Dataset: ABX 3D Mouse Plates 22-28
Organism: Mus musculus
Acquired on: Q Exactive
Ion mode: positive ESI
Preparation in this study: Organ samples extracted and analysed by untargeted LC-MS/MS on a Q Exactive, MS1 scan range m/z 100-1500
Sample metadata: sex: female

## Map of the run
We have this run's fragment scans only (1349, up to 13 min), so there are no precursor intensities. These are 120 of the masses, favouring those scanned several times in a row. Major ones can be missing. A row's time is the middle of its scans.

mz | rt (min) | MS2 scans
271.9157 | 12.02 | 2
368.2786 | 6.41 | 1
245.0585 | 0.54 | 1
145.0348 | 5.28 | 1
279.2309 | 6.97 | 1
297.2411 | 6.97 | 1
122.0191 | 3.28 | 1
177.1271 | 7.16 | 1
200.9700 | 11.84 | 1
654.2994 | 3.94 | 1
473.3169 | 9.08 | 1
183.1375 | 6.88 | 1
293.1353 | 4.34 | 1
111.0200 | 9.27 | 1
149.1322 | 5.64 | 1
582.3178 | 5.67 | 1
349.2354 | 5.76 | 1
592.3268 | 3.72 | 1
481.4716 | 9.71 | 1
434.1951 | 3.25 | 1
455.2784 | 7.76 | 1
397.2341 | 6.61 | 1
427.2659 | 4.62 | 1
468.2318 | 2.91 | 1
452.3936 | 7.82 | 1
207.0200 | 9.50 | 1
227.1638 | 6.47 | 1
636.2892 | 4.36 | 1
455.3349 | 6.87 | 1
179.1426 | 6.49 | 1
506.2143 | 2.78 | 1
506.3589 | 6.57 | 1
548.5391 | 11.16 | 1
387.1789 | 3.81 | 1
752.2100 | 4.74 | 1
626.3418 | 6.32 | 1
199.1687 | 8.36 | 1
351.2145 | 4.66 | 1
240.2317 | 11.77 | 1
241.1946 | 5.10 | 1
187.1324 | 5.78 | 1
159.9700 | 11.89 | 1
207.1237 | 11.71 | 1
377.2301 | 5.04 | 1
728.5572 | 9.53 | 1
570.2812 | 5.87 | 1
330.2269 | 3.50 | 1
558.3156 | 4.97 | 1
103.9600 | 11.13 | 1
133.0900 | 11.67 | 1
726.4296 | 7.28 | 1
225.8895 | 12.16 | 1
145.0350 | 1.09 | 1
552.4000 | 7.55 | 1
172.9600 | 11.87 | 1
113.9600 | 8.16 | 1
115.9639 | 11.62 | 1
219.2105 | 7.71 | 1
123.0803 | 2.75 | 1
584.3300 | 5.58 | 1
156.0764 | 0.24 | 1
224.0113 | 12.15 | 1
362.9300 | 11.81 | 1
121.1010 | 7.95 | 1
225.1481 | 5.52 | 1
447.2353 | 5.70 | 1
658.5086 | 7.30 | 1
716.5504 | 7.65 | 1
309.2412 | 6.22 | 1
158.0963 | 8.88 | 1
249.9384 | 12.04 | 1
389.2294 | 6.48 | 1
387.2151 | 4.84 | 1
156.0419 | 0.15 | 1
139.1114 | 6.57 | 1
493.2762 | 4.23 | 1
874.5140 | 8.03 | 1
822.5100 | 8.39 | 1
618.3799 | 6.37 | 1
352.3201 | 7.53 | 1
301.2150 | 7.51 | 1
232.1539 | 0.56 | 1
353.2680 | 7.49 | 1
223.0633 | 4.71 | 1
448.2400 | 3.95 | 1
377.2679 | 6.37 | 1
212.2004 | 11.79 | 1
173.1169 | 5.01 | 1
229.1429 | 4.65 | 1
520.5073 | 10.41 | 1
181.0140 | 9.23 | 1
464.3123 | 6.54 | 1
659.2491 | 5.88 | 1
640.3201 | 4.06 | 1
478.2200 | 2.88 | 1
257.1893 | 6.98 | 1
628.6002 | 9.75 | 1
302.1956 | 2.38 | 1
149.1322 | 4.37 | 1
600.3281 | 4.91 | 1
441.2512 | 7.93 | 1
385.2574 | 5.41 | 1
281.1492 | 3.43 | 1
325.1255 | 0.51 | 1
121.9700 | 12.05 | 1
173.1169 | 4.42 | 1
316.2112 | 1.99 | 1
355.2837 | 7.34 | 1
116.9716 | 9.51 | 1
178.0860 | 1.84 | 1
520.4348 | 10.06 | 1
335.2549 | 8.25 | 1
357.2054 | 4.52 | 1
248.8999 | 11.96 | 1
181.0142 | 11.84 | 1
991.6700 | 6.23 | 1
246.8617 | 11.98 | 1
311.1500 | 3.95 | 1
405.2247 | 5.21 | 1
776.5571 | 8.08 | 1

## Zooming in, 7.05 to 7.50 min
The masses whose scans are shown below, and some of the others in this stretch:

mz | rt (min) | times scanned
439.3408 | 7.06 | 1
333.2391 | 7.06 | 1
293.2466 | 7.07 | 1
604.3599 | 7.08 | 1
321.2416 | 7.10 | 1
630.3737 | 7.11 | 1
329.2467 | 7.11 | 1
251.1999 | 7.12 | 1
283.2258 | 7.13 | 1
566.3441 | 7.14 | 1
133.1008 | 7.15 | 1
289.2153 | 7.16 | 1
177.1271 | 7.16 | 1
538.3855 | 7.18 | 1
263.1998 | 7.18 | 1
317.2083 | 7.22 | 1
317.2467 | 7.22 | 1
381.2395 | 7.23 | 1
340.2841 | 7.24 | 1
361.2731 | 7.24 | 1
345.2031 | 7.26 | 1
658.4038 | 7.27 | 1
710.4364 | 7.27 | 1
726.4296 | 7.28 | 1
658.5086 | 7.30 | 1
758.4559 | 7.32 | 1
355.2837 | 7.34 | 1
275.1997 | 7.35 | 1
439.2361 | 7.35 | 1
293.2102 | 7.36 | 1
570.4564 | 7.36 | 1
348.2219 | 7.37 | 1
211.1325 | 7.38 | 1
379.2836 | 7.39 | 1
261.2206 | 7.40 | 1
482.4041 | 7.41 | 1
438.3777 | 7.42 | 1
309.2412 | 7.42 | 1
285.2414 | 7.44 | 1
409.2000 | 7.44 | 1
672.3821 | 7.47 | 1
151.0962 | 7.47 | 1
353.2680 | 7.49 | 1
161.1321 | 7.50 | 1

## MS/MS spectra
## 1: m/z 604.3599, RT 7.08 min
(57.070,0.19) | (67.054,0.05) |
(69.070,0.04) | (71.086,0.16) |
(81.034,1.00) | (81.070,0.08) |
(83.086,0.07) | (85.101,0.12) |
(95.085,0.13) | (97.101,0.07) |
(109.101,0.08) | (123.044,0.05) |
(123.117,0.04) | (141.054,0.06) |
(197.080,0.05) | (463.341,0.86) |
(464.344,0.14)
Composition C30H55NO9P+; not identified further. Confidence 0.94. Class: Glycerophospholipids.
Peak formulas, by exact mass:
- m/z 57.070 C4H9+
- m/z 67.054 C5H7+
- m/z 69.070 C5H9+
- m/z 71.086 C5H11+
- m/z 81.034 C5H5O+
- m/z 81.070 C6H9+
- m/z 83.086 C6H11+
- m/z 85.101 C6H13+
- m/z 95.085 C7H11+
- m/z 97.101 C7H13+
- m/z 109.101 C8H13+
- m/z 123.044 C7H7O2+
- m/z 123.117 C9H15+
- m/z 141.054 C7H9O3+
- m/z 197.080 C10H13O4+
- m/z 463.341 C28H47O5+

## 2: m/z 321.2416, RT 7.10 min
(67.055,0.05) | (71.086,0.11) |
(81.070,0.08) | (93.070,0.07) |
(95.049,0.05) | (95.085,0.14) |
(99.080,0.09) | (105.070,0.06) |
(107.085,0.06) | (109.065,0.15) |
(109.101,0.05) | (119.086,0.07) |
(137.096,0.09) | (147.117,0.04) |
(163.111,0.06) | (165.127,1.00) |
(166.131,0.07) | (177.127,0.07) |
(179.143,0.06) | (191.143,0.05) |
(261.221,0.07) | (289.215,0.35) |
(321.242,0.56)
Composition C20H33O3+; not identified further. Confidence 0.92.
Peak formulas, by exact mass:
- m/z 67.055 C5H7+
- m/z 71.086 C5H11+
- m/z 81.070 C6H9+
- m/z 93.070 C7H9+
- m/z 95.049 C6H7O+
- m/z 95.085 C7H11+
- m/z 99.080 C6H11O+
- m/z 105.070 C8H9+
- m/z 107.085 C8H11+
- m/z 109.065 C7H9O+
- m/z 109.101 C8H13+
- m/z 119.086 C9H11+
- m/z 137.096 C9H13O+
- m/z 147.117 C11H15+
- m/z 163.111 C11H15O+
- m/z 165.127 C11H17O+
- m/z 177.127 C12H17O+
- m/z 179.143 C12H19O+
- m/z 191.143 C13H19O+
- m/z 261.221 C18H29O+
- m/z 289.215 C19H29O2+
- m/z 321.242 C20H33O3+ precursor

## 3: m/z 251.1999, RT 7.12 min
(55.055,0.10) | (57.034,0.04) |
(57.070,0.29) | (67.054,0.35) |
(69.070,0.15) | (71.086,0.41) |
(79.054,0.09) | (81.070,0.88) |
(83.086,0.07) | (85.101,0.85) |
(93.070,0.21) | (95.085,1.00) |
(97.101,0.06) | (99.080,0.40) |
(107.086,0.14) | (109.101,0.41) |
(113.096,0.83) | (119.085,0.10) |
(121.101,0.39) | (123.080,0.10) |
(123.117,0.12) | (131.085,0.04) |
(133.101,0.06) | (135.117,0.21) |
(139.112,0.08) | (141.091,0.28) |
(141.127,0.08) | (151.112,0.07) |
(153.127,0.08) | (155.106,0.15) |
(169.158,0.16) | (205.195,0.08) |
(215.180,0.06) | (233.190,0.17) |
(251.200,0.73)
Composition C16H27O2+; not identified further. Confidence 1.00.
Peak formulas, by exact mass:
- m/z 55.055 C4H7+
- m/z 57.034 C3H5O+
- m/z 57.070 C4H9+
- m/z 67.054 C5H7+
- m/z 69.070 C5H9+
- m/z 71.086 C5H11+
- m/z 79.054 C6H7+
- m/z 81.070 C6H9+
- m/z 83.086 C6H11+
- m/z 85.101 C6H13+
- m/z 93.070 C7H9+
- m/z 95.085 C7H11+
- m/z 97.101 C7H13+
- m/z 99.080 C6H11O+
- m/z 107.086 C8H11+
- m/z 109.101 C8H13+
- m/z 113.096 C7H13O+
- m/z 119.085 C9H11+
- m/z 121.101 C9H13+
- m/z 123.080 C8H11O+
- m/z 123.117 C9H15+
- m/z 131.085 C10H11+
- m/z 133.101 C10H13+
- m/z 135.117 C10H15+
- m/z 139.112 C9H15O+
- m/z 141.091 C8H13O2+
- m/z 141.127 C9H17O+
- m/z 151.112 C10H15O+
- m/z 153.127 C10H17O+
- m/z 155.106 C9H15O2+
- m/z 169.158 C11H21O+
- m/z 205.195 C15H25+
- m/z 233.190 C16H25O+
- m/z 251.200 C16H27O2+ precursor

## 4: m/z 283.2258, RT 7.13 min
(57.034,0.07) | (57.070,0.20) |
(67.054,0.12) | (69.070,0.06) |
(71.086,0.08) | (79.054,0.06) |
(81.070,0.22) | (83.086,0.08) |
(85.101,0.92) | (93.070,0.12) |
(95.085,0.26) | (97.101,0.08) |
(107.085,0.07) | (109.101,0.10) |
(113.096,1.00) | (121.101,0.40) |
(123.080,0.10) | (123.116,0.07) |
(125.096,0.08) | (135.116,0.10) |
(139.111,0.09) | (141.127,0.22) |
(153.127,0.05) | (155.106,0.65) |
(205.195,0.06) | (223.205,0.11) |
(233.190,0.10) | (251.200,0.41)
Composition C17H31O3+; not identified further. Confidence 1.00.
Peak formulas, by exact mass:
- m/z 57.034 C3H5O+
- m/z 57.070 C4H9+
- m/z 67.054 C5H7+
- m/z 69.070 C5H9+
- m/z 71.086 C5H11+
- m/z 79.054 C6H7+
- m/z 81.070 C6H9+
- m/z 83.086 C6H11+
- m/z 85.101 C6H13+
- m/z 93.070 C7H9+
- m/z 95.085 C7H11+
- m/z 97.101 C7H13+
- m/z 107.085 C8H11+
- m/z 109.101 C8H13+
- m/z 113.096 C7H13O+
- m/z 121.101 C9H13+
- m/z 123.080 C8H11O+
- m/z 123.116 C9H15+
- m/z 125.096 C8H13O+
- m/z 135.116 C10H15+
- m/z 139.111 C9H15O+
- m/z 141.127 C9H17O+
- m/z 153.127 C10H17O+
- m/z 155.106 C9H15O2+
- m/z 205.195 C15H25+
- m/z 223.205 C15H27O+
- m/z 233.190 C16H25O+
- m/z 251.200 C16H27O2+

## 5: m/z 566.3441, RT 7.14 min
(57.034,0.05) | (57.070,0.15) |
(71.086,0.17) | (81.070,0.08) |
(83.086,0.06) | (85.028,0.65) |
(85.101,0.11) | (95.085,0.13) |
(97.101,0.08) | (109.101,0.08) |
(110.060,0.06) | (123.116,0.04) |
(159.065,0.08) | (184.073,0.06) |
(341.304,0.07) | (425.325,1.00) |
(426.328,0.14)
Composition C27H53NO9P+; not identified further. Confidence 0.96. Class: Glycerophospholipids.
Peak formulas, by exact mass:
- m/z 57.034 C3H5O+
- m/z 57.070 C4H9+
- m/z 71.086 C5H11+
- m/z 81.070 C6H9+
- m/z 83.086 C6H11+
- m/z 85.028 C4H5O2+
- m/z 85.101 C6H13+
- m/z 95.085 C7H11+
- m/z 97.101 C7H13+
- m/z 109.101 C8H13+
- m/z 110.060 C6H8NO+
- m/z 123.116 C9H15+
- m/z 159.065 C7H11O4+
- m/z 184.073 C5H15NO4P+
- m/z 341.304 C21H41O3+
- m/z 425.325 C25H45O5+

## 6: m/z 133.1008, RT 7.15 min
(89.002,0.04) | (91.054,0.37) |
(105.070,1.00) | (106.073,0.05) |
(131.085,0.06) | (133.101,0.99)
Composition C10H13+; not identified further. Confidence 1.00.
Peak formulas, by exact mass:
- m/z 91.054 C7H7+
- m/z 105.070 C8H9+
- m/z 133.101 C10H13+ precursor

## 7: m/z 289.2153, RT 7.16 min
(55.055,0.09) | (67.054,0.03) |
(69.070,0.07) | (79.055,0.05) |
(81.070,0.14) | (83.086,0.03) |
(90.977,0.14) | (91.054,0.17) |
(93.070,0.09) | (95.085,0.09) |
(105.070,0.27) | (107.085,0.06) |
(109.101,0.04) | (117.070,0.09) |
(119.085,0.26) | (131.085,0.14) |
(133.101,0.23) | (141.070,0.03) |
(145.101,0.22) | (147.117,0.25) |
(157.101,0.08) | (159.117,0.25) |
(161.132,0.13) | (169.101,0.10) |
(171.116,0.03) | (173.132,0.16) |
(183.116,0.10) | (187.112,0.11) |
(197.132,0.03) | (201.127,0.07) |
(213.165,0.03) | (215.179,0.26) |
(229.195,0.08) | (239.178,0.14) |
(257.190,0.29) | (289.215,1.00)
Composition C19H29O2+; not identified further. Confidence 1.00.
Peak formulas, by exact mass:
- m/z 55.055 C4H7+
- m/z 67.054 C5H7+
- m/z 69.070 C5H9+
- m/z 79.055 C6H7+
- m/z 81.070 C6H9+
- m/z 83.086 C6H11+
- m/z 91.054 C7H7+
- m/z 93.070 C7H9+
- m/z 95.085 C7H11+
- m/z 105.070 C8H9+
- m/z 107.085 C8H11+
- m/z 109.101 C8H13+
- m/z 117.070 C9H9+
- m/z 119.085 C9H11+
- m/z 131.085 C10H11+
- m/z 133.101 C10H13+
- m/z 141.070 C11H9+
- m/z 145.101 C11H13+
- m/z 147.117 C11H15+
- m/z 157.101 C12H13+
- m/z 159.117 C12H15+
- m/z 161.132 C12H17+
- m/z 171.116 C13H15+
- m/z 173.132 C13H17+
- m/z 187.112 C13H15O+
- m/z 201.127 C14H17O+
- m/z 215.179 C16H23+
- m/z 229.195 C17H25+
- m/z 239.178 C18H23+
- m/z 257.190 C18H25O+
- m/z 289.215 C19H29O2+ precursor

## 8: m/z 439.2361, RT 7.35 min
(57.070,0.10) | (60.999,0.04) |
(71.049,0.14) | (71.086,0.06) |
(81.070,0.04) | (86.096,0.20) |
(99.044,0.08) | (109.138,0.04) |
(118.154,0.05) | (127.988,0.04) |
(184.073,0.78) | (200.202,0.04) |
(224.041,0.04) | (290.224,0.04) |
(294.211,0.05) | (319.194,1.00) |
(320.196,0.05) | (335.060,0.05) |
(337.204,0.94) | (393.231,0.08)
Fragments with one fitting formula: 99.044 C5H7O2+, 86.096 C5H12N+, 71.086 C5H11+, 71.049 C4H7O+, 57.070 C4H9+. Candidate ion formulas, none certain: C21H35N4O4S+, score 0.36.

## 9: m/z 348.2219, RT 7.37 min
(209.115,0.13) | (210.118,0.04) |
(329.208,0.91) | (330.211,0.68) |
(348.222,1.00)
Ion formula probably C19H32NaO4+. The selected precursor is its M+1 isotope peak. Confidence 0.86.

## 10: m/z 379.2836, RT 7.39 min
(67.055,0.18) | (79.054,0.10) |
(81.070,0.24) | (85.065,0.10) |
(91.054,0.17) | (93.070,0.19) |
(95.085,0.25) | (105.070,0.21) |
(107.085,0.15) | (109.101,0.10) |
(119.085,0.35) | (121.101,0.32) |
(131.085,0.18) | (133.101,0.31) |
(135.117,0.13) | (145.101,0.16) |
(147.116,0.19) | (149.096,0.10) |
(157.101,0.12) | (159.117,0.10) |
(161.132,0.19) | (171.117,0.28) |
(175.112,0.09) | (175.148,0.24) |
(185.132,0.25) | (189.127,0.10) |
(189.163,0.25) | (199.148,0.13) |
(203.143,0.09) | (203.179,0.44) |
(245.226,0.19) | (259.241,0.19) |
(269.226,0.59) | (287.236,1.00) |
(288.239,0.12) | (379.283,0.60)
Ion C23H39O4+, likely [M+H]+ of C23H38O4; structure open. Confidence 0.99. Class: Glycerolipids.
Peak formulas, by exact mass:
- m/z 67.055 C5H7+
- m/z 79.054 C6H7+
- m/z 81.070 C6H9+
- m/z 85.065 C5H9O+
- m/z 91.054 C7H7+
- m/z 93.070 C7H9+
- m/z 95.085 C7H11+
- m/z 105.070 C8H9+
- m/z 107.085 C8H11+
- m/z 109.101 C8H13+
- m/z 119.085 C9H11+
- m/z 121.101 C9H13+
- m/z 131.085 C10H11+
- m/z 133.101 C10H13+
- m/z 135.117 C10H15+
- m/z 145.101 C11H13+
- m/z 147.116 C11H15+
- m/z 149.096 C10H13O+
- m/z 157.101 C12H13+
- m/z 159.117 C12H15+
- m/z 161.132 C12H17+
- m/z 171.117 C13H15+
- m/z 175.112 C12H15O+
- m/z 175.148 C13H19+
- m/z 185.132 C14H17+
- m/z 189.127 C13H17O+
- m/z 189.163 C14H21+
- m/z 199.148 C15H19+
- m/z 203.143 C14H19O+
- m/z 203.179 C15H23+
- m/z 245.226 C18H29+
- m/z 259.241 C19H31+
- m/z 269.226 C20H29+
- m/z 287.236 C20H31O+
- m/z 379.283 C23H39O4+ precursor

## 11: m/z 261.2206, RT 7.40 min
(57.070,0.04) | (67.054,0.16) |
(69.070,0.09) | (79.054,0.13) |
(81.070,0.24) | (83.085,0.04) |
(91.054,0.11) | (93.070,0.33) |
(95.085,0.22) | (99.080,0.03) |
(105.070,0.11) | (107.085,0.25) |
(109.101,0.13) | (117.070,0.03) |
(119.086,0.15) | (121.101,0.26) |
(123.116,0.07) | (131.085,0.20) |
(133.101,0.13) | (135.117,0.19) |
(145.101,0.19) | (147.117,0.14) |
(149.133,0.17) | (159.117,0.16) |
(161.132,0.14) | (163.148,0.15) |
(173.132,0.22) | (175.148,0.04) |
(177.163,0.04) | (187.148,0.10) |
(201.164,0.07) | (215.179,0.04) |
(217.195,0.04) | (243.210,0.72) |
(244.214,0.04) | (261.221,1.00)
Tentatively the lipid FA 18:3 (C18H30O2, [M+H-H2O]+). Confidence 0.54.
Peak formulas, by exact mass:
- m/z 57.070 C4H9+
- m/z 67.054 C5H7+
- m/z 69.070 C5H9+
- m/z 79.054 C6H7+
- m/z 81.070 C6H9+
- m/z 83.085 C6H11+
- m/z 91.054 C7H7+
- m/z 93.070 C7H9+
- m/z 95.085 C7H11+
- m/z 99.080 C6H11O+
- m/z 105.070 C8H9+
- m/z 107.085 C8H11+
- m/z 109.101 C8H13+
- m/z 117.070 C9H9+
- m/z 119.086 C9H11+
- m/z 121.101 C9H13+
- m/z 123.116 C9H15+
- m/z 131.085 C10H11+
- m/z 133.101 C10H13+
- m/z 135.117 C10H15+
- m/z 145.101 C11H13+
- m/z 147.117 C11H15+
- m/z 149.133 C11H17+
- m/z 159.117 C12H15+
- m/z 161.132 C12H17+
- m/z 163.148 C12H19+
- m/z 173.132 C13H17+
- m/z 175.148 C13H19+
- m/z 177.163 C13H21+
- m/z 187.148 C14H19+
- m/z 201.164 C15H21+
- m/z 215.179 C16H23+
- m/z 217.195 C16H25+
- m/z 243.210 C18H27+
- m/z 261.221 C18H29O+ precursor

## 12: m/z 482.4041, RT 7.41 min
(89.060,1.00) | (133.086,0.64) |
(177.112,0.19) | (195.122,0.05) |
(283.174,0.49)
Ion C25H56NO7+, likely [M+NH4]+ of C25H52O7; structure open. Confidence 0.89. Class: Organooxygen compounds.
Ranked candidates for C25H52O7 [M+NH4]+:
- CCCCCCCCCCCCCOCCOCCOCCOCCOCCOCCO 0.27
- CCCCCCCCCCCC(C)OCCOCCOCCOCCOCCOCCO (in silico) 0.08
- not listed 0.65
Peak formulas, by exact mass:
- m/z 195.122 C8H19O5+
- m/z 283.174 C12H27O7+

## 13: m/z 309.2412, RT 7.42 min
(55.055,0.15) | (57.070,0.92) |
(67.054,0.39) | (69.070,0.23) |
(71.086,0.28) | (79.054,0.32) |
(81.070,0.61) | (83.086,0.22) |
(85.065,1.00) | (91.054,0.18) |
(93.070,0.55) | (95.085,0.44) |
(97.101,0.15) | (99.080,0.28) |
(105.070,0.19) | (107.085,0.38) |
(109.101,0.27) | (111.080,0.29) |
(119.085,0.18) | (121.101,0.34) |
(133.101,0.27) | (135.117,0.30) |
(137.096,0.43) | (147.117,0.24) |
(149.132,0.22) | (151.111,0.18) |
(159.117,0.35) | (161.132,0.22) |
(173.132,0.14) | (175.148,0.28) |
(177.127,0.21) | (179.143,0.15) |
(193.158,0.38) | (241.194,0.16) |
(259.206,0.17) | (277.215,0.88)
Tentatively the lipid FA 18:3;O methyl ester (C19H32O3, [M+H]+). Confidence 0.59.
Peak formulas, by exact mass:
- m/z 55.055 C4H7+
- m/z 57.070 C4H9+
- m/z 67.054 C5H7+
- m/z 69.070 C5H9+
- m/z 71.086 C5H11+
- m/z 79.054 C6H7+
- m/z 81.070 C6H9+
- m/z 83.086 C6H11+
- m/z 85.065 C5H9O+
- m/z 91.054 C7H7+
- m/z 93.070 C7H9+
- m/z 95.085 C7H11+
- m/z 97.101 C7H13+
- m/z 99.080 C6H11O+
- m/z 105.070 C8H9+
- m/z 107.085 C8H11+
- m/z 109.101 C8H13+
- m/z 111.080 C7H11O+
- m/z 119.085 C9H11+
- m/z 121.101 C9H13+
- m/z 133.101 C10H13+
- m/z 135.117 C10H15+
- m/z 137.096 C9H13O+
- m/z 147.117 C11H15+
- m/z 149.132 C11H17+
- m/z 151.111 C10H15O+
- m/z 159.117 C12H15+
- m/z 161.132 C12H17+
- m/z 175.148 C13H19+
- m/z 177.127 C12H17O+
- m/z 179.143 C12H19O+
- m/z 193.158 C13H21O+
- m/z 241.194 C18H25+
- m/z 259.206 C18H27O+
- m/z 277.215 C18H29O2+

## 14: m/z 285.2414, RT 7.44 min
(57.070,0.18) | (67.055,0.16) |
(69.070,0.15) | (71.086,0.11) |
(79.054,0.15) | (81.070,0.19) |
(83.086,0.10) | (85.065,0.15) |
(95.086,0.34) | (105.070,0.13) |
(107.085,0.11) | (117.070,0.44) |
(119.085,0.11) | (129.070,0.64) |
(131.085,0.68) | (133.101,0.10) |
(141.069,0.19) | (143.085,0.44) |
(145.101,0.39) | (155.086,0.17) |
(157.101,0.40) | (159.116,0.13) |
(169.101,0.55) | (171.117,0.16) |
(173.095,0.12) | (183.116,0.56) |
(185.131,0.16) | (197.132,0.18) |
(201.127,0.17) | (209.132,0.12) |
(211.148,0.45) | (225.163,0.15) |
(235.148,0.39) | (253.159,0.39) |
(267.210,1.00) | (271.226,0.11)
Ion formula probably C17H33O3+. A better scan would help confirm this.

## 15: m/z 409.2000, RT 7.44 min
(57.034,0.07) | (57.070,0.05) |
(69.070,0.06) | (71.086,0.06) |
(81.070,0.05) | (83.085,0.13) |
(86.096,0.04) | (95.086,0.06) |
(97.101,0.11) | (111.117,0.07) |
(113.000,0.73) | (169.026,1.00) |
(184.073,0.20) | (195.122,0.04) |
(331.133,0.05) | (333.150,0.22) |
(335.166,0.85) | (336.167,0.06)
Fragments with one fitting formula: 111.117 C8H15+, 97.101 C7H13+, 95.086 C7H11+, 83.085 C6H11+, 81.070 C6H9+, 71.086 C5H11+, 69.070 C5H9+, 57.070 C4H9+, 57.034 C3H5O+.

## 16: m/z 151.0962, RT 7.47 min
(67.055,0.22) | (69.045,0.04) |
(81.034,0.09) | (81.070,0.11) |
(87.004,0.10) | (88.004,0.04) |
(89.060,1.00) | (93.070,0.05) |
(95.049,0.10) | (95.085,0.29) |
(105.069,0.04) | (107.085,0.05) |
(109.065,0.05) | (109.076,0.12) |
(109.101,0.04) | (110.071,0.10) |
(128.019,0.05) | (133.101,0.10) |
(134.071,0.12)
Likely Triethylene glycol, OCCOCCOCCO (C6H14O4, [M+H]+). Confidence 0.79. Class: Organooxygen compounds.
Ranked candidates for C6H14O4 [M+H]+:
- Triethylene glycol, OCCOCCOCCO 0.79
- not listed 0.21
Peak formulas, by exact mass:
- m/z 67.055 C5H7+
- m/z 81.034 C5H5O+
- m/z 89.060 C4H9O2+

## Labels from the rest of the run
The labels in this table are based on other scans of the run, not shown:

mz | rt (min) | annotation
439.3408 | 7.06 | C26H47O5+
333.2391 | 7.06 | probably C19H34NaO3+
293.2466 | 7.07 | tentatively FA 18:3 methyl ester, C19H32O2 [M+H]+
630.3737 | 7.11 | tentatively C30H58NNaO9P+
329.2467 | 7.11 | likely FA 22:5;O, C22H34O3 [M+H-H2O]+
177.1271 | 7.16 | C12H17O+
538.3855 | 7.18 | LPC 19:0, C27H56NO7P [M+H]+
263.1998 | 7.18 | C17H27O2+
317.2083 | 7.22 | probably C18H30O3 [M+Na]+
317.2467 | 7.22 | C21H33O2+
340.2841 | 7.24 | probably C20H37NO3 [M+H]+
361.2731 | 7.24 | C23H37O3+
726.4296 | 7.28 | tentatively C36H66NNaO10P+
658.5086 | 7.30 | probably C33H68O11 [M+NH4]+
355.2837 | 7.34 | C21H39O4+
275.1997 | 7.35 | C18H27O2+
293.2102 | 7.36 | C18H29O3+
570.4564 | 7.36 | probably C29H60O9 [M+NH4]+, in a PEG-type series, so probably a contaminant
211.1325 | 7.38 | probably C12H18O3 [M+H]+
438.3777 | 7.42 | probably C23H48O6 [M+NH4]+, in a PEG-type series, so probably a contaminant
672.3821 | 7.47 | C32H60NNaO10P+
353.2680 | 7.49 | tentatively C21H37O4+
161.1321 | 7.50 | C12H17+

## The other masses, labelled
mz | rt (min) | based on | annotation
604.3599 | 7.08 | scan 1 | C30H55NO9P+
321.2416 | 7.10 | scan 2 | C20H33O3+
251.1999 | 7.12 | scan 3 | C16H27O2+
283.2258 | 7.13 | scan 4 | C17H31O3+
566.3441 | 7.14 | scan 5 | C27H53NO9P+
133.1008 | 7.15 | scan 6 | C10H13+
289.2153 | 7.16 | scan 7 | C19H29O2+
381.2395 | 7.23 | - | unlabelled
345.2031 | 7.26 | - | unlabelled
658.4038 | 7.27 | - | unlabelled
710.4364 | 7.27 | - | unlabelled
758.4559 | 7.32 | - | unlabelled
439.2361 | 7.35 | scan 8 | unlabelled
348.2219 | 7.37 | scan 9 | perhaps an isotope peak of C19H32NaO4+
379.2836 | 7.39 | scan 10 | probably C23H38O4 [M+H]+
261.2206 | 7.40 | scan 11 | tentatively FA 18:3, C18H30O2 [M+H-H2O]+
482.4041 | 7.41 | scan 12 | probably C25H52O7 [M+NH4]+, in a PEG-type series, so probably a contaminant
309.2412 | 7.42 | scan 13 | tentatively FA 18:3;O methyl ester, C19H32O3 [M+H]+
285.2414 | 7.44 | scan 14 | tentatively C17H33O3+
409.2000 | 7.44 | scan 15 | unlabelled
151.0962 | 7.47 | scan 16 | likely Triethylene glycol, C6H14O4 [M+H]+, usually a lab contaminant